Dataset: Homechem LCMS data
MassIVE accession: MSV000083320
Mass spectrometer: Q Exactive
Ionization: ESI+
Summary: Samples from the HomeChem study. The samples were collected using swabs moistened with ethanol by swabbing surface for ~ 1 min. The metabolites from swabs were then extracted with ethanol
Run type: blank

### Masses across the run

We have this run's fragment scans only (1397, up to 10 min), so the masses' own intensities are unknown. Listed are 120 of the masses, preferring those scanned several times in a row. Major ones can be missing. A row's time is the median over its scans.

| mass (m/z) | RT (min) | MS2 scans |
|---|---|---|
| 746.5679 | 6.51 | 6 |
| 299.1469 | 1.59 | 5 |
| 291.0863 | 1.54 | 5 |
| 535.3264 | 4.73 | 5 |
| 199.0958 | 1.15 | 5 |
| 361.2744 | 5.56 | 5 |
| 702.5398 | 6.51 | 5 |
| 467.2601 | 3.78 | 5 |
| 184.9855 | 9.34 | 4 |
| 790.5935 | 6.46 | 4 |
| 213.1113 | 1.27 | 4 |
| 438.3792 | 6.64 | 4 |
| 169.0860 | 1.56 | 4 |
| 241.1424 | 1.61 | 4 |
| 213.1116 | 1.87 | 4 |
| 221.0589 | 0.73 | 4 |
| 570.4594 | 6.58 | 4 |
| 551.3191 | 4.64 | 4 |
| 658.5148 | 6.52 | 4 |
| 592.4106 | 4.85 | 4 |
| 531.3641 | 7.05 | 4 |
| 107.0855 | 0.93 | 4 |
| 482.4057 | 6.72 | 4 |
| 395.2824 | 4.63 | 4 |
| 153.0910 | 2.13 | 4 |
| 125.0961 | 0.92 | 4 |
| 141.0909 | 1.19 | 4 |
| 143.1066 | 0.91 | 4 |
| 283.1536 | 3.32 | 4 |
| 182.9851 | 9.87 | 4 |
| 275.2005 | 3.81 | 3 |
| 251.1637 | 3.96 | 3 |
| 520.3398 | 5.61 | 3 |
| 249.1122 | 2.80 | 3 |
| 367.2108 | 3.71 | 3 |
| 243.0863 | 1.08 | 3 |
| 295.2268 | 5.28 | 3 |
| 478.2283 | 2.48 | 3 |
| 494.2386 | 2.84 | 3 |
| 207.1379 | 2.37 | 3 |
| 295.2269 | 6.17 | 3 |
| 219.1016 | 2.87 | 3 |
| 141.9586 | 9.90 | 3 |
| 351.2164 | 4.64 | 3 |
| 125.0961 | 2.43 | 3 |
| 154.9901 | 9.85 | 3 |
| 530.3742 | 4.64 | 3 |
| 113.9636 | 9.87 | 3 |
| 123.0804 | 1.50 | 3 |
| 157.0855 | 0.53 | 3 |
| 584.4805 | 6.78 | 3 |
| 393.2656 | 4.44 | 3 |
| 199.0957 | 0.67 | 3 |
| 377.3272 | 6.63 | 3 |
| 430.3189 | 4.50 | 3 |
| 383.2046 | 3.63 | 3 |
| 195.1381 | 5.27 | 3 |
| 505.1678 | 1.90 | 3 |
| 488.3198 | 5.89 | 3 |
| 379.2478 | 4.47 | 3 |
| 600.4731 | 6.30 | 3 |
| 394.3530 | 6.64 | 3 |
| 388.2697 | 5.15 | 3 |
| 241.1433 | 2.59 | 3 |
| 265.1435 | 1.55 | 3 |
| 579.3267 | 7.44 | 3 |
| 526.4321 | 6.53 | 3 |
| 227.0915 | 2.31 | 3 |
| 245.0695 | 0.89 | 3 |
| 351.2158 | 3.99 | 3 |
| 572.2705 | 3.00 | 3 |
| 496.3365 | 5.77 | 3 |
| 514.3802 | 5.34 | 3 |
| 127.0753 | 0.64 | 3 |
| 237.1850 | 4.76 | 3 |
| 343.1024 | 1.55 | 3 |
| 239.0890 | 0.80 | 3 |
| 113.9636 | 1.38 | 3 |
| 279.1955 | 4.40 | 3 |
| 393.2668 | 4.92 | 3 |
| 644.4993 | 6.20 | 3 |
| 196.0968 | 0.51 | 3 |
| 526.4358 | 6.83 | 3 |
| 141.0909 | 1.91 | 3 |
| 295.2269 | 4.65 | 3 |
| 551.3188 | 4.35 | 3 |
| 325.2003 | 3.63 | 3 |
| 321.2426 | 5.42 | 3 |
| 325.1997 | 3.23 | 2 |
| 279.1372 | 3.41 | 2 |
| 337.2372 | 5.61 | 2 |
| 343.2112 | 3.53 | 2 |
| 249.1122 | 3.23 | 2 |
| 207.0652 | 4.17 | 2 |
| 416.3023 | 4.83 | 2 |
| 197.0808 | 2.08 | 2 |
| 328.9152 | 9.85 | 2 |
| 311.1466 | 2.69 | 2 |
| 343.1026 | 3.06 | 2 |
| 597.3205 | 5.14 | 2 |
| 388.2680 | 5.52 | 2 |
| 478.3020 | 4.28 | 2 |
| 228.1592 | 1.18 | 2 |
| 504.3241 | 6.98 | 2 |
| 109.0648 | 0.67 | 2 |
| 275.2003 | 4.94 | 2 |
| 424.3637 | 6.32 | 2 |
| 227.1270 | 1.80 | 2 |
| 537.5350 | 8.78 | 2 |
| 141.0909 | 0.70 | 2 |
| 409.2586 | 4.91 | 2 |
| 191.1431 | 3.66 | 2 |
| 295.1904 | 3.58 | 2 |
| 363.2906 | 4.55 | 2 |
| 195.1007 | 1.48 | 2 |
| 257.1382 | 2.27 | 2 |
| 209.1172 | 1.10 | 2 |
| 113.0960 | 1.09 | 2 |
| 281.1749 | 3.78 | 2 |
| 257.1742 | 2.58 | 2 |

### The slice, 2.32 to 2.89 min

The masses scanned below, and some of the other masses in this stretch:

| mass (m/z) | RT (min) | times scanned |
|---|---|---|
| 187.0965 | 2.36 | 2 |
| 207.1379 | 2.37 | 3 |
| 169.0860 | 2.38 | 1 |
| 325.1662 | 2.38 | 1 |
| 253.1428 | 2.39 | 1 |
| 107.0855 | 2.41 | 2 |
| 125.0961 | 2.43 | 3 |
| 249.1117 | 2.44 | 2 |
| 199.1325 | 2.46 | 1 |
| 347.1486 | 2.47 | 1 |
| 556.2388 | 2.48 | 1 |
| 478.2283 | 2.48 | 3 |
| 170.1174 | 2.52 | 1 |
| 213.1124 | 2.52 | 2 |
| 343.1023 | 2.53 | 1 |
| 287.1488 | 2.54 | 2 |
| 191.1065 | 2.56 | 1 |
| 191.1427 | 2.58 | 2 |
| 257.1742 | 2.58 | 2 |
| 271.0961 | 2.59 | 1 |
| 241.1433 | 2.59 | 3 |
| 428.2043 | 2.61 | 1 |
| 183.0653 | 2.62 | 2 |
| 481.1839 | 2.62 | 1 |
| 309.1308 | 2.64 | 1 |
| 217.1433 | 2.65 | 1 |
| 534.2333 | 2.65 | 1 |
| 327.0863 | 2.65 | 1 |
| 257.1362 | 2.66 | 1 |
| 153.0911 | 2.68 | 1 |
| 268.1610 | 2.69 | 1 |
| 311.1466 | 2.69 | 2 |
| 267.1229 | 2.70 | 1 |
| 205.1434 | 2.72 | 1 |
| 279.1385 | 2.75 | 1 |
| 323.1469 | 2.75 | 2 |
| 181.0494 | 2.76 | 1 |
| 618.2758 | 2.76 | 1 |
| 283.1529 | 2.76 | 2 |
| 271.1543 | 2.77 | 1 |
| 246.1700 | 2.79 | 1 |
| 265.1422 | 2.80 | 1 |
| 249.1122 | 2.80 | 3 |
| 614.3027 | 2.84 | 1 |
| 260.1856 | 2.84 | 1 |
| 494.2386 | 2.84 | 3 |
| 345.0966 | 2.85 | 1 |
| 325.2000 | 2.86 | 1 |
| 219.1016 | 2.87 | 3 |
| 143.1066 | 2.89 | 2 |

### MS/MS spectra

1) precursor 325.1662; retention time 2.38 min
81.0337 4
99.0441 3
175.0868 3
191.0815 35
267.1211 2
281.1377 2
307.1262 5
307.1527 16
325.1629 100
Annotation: Low-mass fragments fit 99.0441 C5H7O2+, 81.0337 C5H5O+. No formula scored well. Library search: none.

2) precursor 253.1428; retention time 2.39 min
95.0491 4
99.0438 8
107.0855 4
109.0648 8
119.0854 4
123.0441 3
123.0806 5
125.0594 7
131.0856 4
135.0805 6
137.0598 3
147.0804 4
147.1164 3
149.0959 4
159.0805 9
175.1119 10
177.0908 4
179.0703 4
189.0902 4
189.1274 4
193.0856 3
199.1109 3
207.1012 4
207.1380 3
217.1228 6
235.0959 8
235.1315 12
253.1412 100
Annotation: Mass differences fit H2O to 235.1315, 2 H2O to 217.1228, CH2O2 + H2O to 189.1274, C6H10O4 to 107.0855. Low-mass fragments fit 149.0959 C10H13O+, 147.1164 C11H15+, 131.0856 C10H11+, 125.0594 C7H9O2+, 123.0441 C7H7O2+, 119.0854 C9H11+, 109.0648 C7H9O+, 107.0855 C8H11+, 99.0438 C5H7O2+, 95.0491 C6H7O+. No formula scored well. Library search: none.

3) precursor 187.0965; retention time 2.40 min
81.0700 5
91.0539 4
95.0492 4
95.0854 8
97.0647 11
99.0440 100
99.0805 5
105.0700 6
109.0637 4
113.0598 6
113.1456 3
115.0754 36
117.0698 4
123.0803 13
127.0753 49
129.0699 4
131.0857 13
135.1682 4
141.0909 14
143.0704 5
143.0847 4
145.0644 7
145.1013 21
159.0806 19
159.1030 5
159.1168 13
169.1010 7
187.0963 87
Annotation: Ion C9H15O4+, likely [M+H]+ of C9H14O4; structure open.
Peak formulas, by exact mass: 187.0963 = C9H15O4+ (precursor) | 143.0704 = C7H11O3+ | 141.0909 = C8H13O2+ | 127.0753 = C7H11O2+ | 115.0754 = C6H11O2+ | 113.0598 = C6H9O2+ | 105.0700 = C8H9+ | 99.0805 = C6H11O+ | 99.0440 = C5H7O2+ | 97.0647 = C6H9O+ | 95.0854 = C7H11+ | 91.0539 = C7H7+ | 81.0700 = C6H9+

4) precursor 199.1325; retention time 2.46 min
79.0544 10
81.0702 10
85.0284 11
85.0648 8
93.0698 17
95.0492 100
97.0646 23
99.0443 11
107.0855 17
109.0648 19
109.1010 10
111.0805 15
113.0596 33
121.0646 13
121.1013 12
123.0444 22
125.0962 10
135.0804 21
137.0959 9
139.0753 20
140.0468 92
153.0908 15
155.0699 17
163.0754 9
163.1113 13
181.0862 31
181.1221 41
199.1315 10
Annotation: Ion C11H19O3+, likely [M+H]+ of C11H18O3; structure open.
Peak formulas, by exact mass: 199.1315 = C11H19O3+ (precursor) | 181.1221 = C11H17O2+ | 163.1113 = C11H15O+ | 155.0699 = C8H11O3+ | 153.0908 = C9H13O2+ | 139.0753 = C8H11O2+ | 137.0959 = C9H13O+ | 121.0646 = C8H9O+ | 113.0596 = C6H9O2+ | 111.0805 = C7H11O+ | 109.1010 = C8H13+ | 109.0648 = C7H9O+ | 107.0855 = C8H11+ | 99.0443 = C5H7O2+ | 97.0646 = C6H9O+ | 95.0492 = C6H7O+ | 93.0698 = C7H9+ | 85.0648 = C5H9O+ | 85.0284 = C4H5O2+ | 81.0702 = C6H9+ | 79.0544 = C6H7+

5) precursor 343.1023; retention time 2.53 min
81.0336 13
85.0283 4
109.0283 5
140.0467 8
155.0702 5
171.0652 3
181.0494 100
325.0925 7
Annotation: Tentatively COc1cc(C(=O)OCC2OC(O)C(O)C(O)C2O)cc(OC)c1O or a related isomer (C15H20O10, [M+H-H2O]+). Class: Tannins.
Peak formulas, by exact mass: 325.0925 = C15H17O8+ | 181.0494 = C9H9O4+ | 155.0702 = C8H11O3+ | 109.0283 = C6H5O2+ | 85.0283 = C4H5O2+ | 81.0336 = C5H5O+

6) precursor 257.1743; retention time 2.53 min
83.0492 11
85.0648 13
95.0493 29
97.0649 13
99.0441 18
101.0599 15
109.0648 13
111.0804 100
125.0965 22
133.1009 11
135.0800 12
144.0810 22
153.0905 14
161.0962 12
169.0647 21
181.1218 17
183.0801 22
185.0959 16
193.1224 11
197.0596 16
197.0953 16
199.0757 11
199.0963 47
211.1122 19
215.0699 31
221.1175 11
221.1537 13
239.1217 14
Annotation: Composition C14H25O4+; not identified further. A better scan would help confirm this.
Peak formulas, by exact mass: 221.1537 = C14H21O2+ | 199.0963 = C10H15O4+ | 193.1224 = C12H17O2+ | 181.1218 = C11H17O2+ | 161.0962 = C11H13O+ | 153.0905 = C9H13O2+ | 111.0804 = C7H11O+ | 109.0648 = C7H9O+ | 101.0599 = C5H9O2+ | 99.0441 = C5H7O2+ | 97.0649 = C6H9O+ | 95.0493 = C6H7O+ | 85.0648 = C5H9O+ | 83.0492 = C5H7O+

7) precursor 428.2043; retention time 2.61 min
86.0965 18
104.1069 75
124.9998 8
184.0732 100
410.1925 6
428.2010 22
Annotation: Likely the lipid LPC 9:1;O2 (C17H34NO9P, [M+H]+).
Peak formulas, by exact mass: 428.2010 = C17H35NO9P+ (precursor) | 410.1925 = C17H33NO8P+ | 184.0732 = C5H15NO4P+ | 124.9998 = C2H6O4P+ | 104.1069 = C5H14NO+ | 86.0965 = C5H12N+

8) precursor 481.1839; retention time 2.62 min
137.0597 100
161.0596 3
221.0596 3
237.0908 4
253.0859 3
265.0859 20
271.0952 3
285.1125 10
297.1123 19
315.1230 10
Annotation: Best ion formula, uncertain: C27H29O8+.
Peak formulas, by exact mass: 315.1230 = C18H19O5+ | 297.1123 = C18H17O4+ | 285.1125 = C17H17O4+ | 265.0859 = C17H13O3+ | 137.0597 = C8H9O2+

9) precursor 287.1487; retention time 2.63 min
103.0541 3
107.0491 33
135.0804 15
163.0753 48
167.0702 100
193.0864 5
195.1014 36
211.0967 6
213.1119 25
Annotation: Tentatively COc1cc(CCCO)cc(OC)c1OC(CO)CO (C14H22O6, [M+H]+). Class: Benzene and substituted derivatives.
Structure candidates for C14H22O6 [M+H]+, most likely first: COc1cc(CCCO)cc(OC)c1OC(CO)CO 68% | other 32%
Peak formulas, by exact mass: 213.1119 = C11H17O4+ | 211.0967 = C11H15O4+ | 195.1014 = C11H15O3+ | 193.0864 = C11H13O3+ | 167.0702 = C9H11O3+ | 107.0491 = C7H7O+

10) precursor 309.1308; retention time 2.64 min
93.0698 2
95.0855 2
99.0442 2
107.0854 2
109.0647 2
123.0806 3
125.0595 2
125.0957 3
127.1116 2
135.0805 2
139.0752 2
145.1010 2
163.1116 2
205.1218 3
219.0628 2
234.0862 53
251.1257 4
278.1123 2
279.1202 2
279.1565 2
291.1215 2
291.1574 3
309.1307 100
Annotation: Tentatively COc1cc(CCCO)cc(OC)c1OC(CO)CO (C14H22O6, [M+Na]+).
Structure candidates for C14H22O6 [M+Na]+, most likely first: COc1cc(CCCO)cc(OC)c1OC(CO)CO 52% | other 48%
Peak formulas, by exact mass: 309.1307 = C14H22NaO6+ (precursor) | 251.1257 = C12H20NaO4+ | 234.0862 = C11H15NaO4+• | 219.0628 = C10H12NaO4+ | 205.1218 = C13H17O2+ | 109.0647 = C7H9O+ | 99.0442 = C5H7O2+

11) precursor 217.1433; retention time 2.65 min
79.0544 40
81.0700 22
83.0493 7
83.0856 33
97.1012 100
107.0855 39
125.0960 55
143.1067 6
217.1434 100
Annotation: Tentatively the lipid MG 8:0;O (C11H22O5, [M+H-H2O]+).
Peak formulas, by exact mass: 217.1434 = C11H21O4+ (precursor) | 143.1067 = C8H15O2+ | 107.0855 = C8H11+ | 97.1012 = C7H13+ | 83.0856 = C6H11+ | 83.0493 = C5H7O+ | 81.0700 = C6H9+ | 79.0544 = C6H7+

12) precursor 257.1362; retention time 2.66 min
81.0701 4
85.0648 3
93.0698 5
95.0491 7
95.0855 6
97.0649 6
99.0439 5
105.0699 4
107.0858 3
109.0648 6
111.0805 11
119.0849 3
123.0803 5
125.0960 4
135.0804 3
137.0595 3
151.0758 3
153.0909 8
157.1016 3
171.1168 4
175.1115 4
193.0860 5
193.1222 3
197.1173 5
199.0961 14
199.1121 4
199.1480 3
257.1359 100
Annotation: Best ion formula, uncertain: C11H22NaO5+. This ion alone may not settle the call.
Peak formulas, by exact mass: 257.1359 = C11H22NaO5+ (precursor) | 197.1173 = C11H17O3+ | 153.0909 = C9H13O2+ | 151.0758 = C9H11O2+ | 137.0595 = C8H9O2+ | 119.0849 = C9H11+ | 111.0805 = C7H11O+ | 109.0648 = C7H9O+ | 107.0858 = C8H11+ | 105.0699 = C8H9+ | 99.0439 = C5H7O2+ | 97.0649 = C6H9O+ | 95.0855 = C7H11+ | 95.0491 = C6H7O+ | 93.0698 = C7H9+ | 85.0648 = C5H9O+ | 81.0701 = C6H9+

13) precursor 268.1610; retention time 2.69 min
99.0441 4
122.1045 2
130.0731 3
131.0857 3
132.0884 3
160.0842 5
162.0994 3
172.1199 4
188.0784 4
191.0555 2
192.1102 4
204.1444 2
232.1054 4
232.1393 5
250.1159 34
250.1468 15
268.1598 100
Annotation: Mass differences fit 2 H2O to 232.1393. No formula scored well. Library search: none.

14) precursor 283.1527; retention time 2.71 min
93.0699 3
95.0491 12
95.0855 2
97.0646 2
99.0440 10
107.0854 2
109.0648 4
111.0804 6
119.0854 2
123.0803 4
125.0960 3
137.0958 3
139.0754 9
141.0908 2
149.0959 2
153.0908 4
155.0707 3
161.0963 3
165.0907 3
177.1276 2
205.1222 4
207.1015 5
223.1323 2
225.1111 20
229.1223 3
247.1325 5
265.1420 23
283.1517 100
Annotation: Mass differences fit H2O to 265.1420, 2 H2O to 247.1325, C6H10O4 to 137.0958. Low-mass fragments fit 155.0707 C8H11O3+, 149.0959 C10H13O+, 141.0908 C8H13O2+, 137.0958 C9H13O+, 119.0854 C9H11+, 111.0804 C7H11O+, 109.0648 C7H9O+, 107.0854 C8H11+, 99.0440 C5H7O2+, 97.0646 C6H9O+, 95.0855 C7H11+, 95.0491 C6H7O+, 93.0699 C7H9+. No formula scored well. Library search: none.

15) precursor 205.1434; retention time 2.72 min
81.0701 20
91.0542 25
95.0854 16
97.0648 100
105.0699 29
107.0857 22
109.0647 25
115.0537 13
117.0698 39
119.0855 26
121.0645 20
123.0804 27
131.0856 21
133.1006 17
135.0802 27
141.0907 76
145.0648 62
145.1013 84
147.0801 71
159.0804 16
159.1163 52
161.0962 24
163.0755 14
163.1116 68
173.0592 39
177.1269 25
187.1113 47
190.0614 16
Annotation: Ion C10H21O4+, likely [M+H]+ of C10H20O4; structure open.

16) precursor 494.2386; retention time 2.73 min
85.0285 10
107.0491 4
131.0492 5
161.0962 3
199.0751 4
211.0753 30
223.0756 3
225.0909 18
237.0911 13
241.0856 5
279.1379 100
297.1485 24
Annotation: Ion C25H36NO9+, likely [M+NH4]+ of C25H32O9; structure open. Much of the strong signal is not assigned to this ion.

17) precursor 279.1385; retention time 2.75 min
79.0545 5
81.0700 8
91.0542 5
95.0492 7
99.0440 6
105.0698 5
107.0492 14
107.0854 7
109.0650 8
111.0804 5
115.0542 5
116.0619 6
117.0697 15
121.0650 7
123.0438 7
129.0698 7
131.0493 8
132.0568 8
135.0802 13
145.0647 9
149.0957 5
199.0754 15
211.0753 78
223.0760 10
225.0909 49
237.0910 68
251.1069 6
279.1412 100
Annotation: Mass differences fit C3H6 to 237.0910, C4H8 to 223.0760, C5H8 to 211.0753. Candidate ion formulas, none certain: C19H19O2+, score 0.74. Under C19H19O2+: fragments: 251.1069 C17H15O2+, 237.0910 C16H13O2+, 225.0909 C15H13O2+, 223.0760 C15H11O2+, 211.0753 C14H11O2+, 199.0754 C13H11O2+, 149.0957 C10H13O+, 145.0647 C10H9O+, 131.0493 C9H7O+, 129.0698 C10H9+, 123.0438 C7H7O2+, 121.0650 C8H9O+, 117.0697 C9H9+, 115.0542 C9H7+, 111.0804 C7H11O+, 109.0650 C7H9O+, 107.0854 C8H11+, 107.0492 C7H7O+, 105.0698 C8H9+, 99.0440 C5H7O2+, 95.0492 C6H7O+, 91.0542 C7H7+, 81.0700 C6H9+, 79.0545 C6H7+. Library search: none.

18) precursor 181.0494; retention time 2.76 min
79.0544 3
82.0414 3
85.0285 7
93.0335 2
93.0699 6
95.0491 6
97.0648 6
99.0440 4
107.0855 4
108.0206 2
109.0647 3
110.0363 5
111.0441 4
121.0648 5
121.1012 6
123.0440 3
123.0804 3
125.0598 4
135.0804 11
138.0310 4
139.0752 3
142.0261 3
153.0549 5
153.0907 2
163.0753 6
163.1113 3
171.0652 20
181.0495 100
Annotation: Composition C9H9O4+; not identified further.
Peak formulas, by exact mass: 181.0495 = C9H9O4+ (precursor) | 153.0549 = C8H9O3+ | 142.0261 = C6H6O4+• | 138.0310 = C7H6O3+• | 125.0598 = C7H9O2+ | 123.0440 = C7H7O2+ | 111.0441 = C6H7O2+ | 110.0363 = C6H6O2+• | 109.0647 = C7H9O+ | 99.0440 = C5H7O2+ | 97.0648 = C6H9O+ | 95.0491 = C6H7O+ | 93.0699 = C7H9+ | 93.0335 = C6H5O+ | 85.0285 = C4H5O2+ | 79.0544 = C6H7+

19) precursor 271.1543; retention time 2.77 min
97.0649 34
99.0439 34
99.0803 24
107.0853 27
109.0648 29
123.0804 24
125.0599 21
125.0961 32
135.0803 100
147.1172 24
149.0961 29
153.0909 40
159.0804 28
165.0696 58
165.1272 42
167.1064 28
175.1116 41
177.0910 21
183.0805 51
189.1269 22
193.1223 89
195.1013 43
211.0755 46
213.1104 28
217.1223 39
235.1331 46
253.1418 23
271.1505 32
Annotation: Composition C14H23O5+; not identified further. A better scan would help confirm this.
Peak formulas, by exact mass: 235.1331 = C14H19O3+ | 217.1223 = C14H17O2+ | 195.1013 = C11H15O3+ | 193.1223 = C12H17O2+ | 189.1269 = C13H17O+ | 183.0805 = C13H11O+ | 177.0910 = C11H13O2+ | 175.1116 = C12H15O+ | 167.1064 = C10H15O2+ | 165.1272 = C11H17O+ | 159.0804 = C11H11O+ | 153.0909 = C9H13O2+ | 149.0961 = C10H13O+ | 147.1172 = C11H15+ | 125.0599 = C7H9O2+ | 109.0648 = C7H9O+ | 107.0853 = C8H11+ | 99.0803 = C6H11O+ | 99.0439 = C5H7O2+ | 97.0649 = C6H9O+

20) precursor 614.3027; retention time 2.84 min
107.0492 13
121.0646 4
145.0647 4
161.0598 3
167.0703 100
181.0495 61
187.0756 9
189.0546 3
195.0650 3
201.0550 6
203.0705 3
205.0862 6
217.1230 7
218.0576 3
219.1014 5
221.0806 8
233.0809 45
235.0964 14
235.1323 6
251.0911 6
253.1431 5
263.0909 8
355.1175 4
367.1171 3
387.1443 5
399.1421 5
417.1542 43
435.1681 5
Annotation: Ion C26H48NO15+, likely [M+NH4]+ of C26H44O15; structure open. A better scan would help confirm this.
Structure candidates for C26H44O15 [M+NH4]+, most likely first: CC(CC=CCC(C)C(CC(=O)O)OC1OC(COC2OC(C)C(O)C(O)C2O)C(O)C(O)C1O)C(O)CC(=O)O 10% | other 90%
Peak formulas, by exact mass: 263.0909 = C14H15O5+ | 253.1431 = C14H21O4+ | 251.0911 = C13H15O5+ | 235.1323 = C14H19O3+ | 235.0964 = C13H15O4+ | 233.0809 = C13H13O4+ | 221.0806 = C12H13O4+ | 219.1014 = C13H15O3+ | 217.1230 = C14H17O2+ | 205.0862 = C12H13O3+ | 201.0550 = C12H9O3+ | 187.0756 = C12H11O2+ | 181.0495 = C9H9O4+ | 167.0703 = C9H11O3+ | 107.0492 = C7H7O+

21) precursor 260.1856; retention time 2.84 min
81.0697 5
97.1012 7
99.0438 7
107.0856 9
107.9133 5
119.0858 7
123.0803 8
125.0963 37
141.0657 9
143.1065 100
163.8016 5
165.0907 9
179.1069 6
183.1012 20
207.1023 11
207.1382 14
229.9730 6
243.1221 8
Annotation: Ion C13H26NO4+, likely [M+NH4]+ of C13H22O4; structure open.
Peak formulas, by exact mass: 207.1382 = C13H19O2+ | 183.1012 = C10H15O3+ | 179.1069 = C11H15O2+ | 165.0907 = C10H13O2+ | 143.1065 = C8H15O2+ | 119.0858 = C9H11+ | 107.0856 = C8H11+ | 99.0438 = C5H7O2+ | 97.1012 = C7H13+ | 81.0697 = C6H9+

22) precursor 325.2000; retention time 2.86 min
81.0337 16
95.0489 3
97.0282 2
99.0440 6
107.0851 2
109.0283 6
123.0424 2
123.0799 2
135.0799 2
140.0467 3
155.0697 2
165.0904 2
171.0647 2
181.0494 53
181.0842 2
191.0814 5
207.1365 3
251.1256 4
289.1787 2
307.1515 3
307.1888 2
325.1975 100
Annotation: Candidate ion formulas, none certain: C18H29O5+, score 0.66. Under C18H29O5+: assigned ions: 181.0494 C9H9O4+, 155.0697 C8H11O3+, 109.0283 C6H5O2+, 99.0440 C5H7O2+, 95.0489 C6H7O+, 81.0337 C5H5O+. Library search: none.

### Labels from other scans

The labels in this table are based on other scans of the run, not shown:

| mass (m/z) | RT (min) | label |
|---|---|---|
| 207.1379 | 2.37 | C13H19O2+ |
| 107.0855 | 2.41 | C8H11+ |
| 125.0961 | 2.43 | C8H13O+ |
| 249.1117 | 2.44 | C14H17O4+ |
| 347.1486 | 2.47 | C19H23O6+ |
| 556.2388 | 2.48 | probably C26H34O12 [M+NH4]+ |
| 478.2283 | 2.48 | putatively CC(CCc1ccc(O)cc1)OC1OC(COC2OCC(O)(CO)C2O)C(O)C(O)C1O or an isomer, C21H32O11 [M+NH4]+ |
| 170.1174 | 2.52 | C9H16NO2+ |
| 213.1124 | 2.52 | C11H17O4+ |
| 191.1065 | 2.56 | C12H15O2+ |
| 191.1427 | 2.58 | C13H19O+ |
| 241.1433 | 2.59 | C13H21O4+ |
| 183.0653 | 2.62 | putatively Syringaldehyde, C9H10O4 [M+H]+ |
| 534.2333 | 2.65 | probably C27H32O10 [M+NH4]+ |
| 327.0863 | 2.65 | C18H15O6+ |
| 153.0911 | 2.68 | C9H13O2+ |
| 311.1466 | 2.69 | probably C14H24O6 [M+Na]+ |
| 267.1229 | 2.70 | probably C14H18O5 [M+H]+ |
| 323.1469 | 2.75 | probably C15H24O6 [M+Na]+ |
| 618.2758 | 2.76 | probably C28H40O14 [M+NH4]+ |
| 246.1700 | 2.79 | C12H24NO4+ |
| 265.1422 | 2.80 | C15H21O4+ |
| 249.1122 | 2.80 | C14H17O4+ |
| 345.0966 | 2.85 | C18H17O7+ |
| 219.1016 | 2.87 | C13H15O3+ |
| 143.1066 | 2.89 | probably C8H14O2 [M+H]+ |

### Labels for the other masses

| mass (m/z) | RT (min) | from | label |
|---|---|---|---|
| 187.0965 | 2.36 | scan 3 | probably C9H14O4 [M+H]+ |
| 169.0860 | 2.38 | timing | probably [M+H-H2O]+ of the molecule that gives 187.0965 (C9H14O4) |
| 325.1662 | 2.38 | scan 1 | not assigned |
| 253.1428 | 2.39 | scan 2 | not assigned |
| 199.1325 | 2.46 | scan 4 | probably C11H18O3 [M+H]+ |
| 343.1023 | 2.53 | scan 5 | tentatively COc1cc(C(=O)OCC2OC(O)C(O)C(O)C2O)cc(OC)c1O or an isomer, C15H20O10 [M+H-H2O]+ |
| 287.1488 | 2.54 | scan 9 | tentatively COc1cc(CCCO)cc(OC)c1OC(CO)CO, C14H22O6 [M+H]+ |
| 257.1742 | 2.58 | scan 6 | probably C14H25O4+ |
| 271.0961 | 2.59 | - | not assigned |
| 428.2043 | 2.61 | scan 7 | likely LPC 9:1;O2, C17H34NO9P [M+H]+ |
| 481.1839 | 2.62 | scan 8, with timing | probably [M+H-2H2O]+ of the molecule that gives 534.2333 (C27H32O10) |
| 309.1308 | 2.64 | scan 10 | tentatively COc1cc(CCCO)cc(OC)c1OC(CO)CO, C14H22O6 [M+Na]+ |
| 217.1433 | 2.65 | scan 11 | tentatively MG 8:0;O, C11H22O5 [M+H-H2O]+ |
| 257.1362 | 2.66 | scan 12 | tentatively C11H22NaO5+ |
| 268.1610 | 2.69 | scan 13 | not assigned |
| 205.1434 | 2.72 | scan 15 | probably C10H20O4 [M+H]+ |
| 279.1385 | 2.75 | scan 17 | not assigned |
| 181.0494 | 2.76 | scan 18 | C9H9O4+ |
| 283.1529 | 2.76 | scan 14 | not assigned |
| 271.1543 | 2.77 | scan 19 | probably C14H23O5+ |
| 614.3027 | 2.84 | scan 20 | probably C26H44O15 [M+NH4]+ |
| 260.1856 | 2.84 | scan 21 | probably C13H22O4 [M+NH4]+ |
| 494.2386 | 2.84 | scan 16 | probably C25H32O9 [M+NH4]+ (the spectrum may be mixed) |
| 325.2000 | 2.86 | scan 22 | not assigned |

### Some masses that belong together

- At 2.36 min, 2 masses probably come from one molecule, C9H14O4: 187.0965 [M+H]+ and 169.0860 [M+H-H2O]+.
- At 2.65 min, 2 masses probably come from one molecule, C27H32O10: 534.2333 [M+NH4]+ and 481.1839 [M+H-2H2O]+.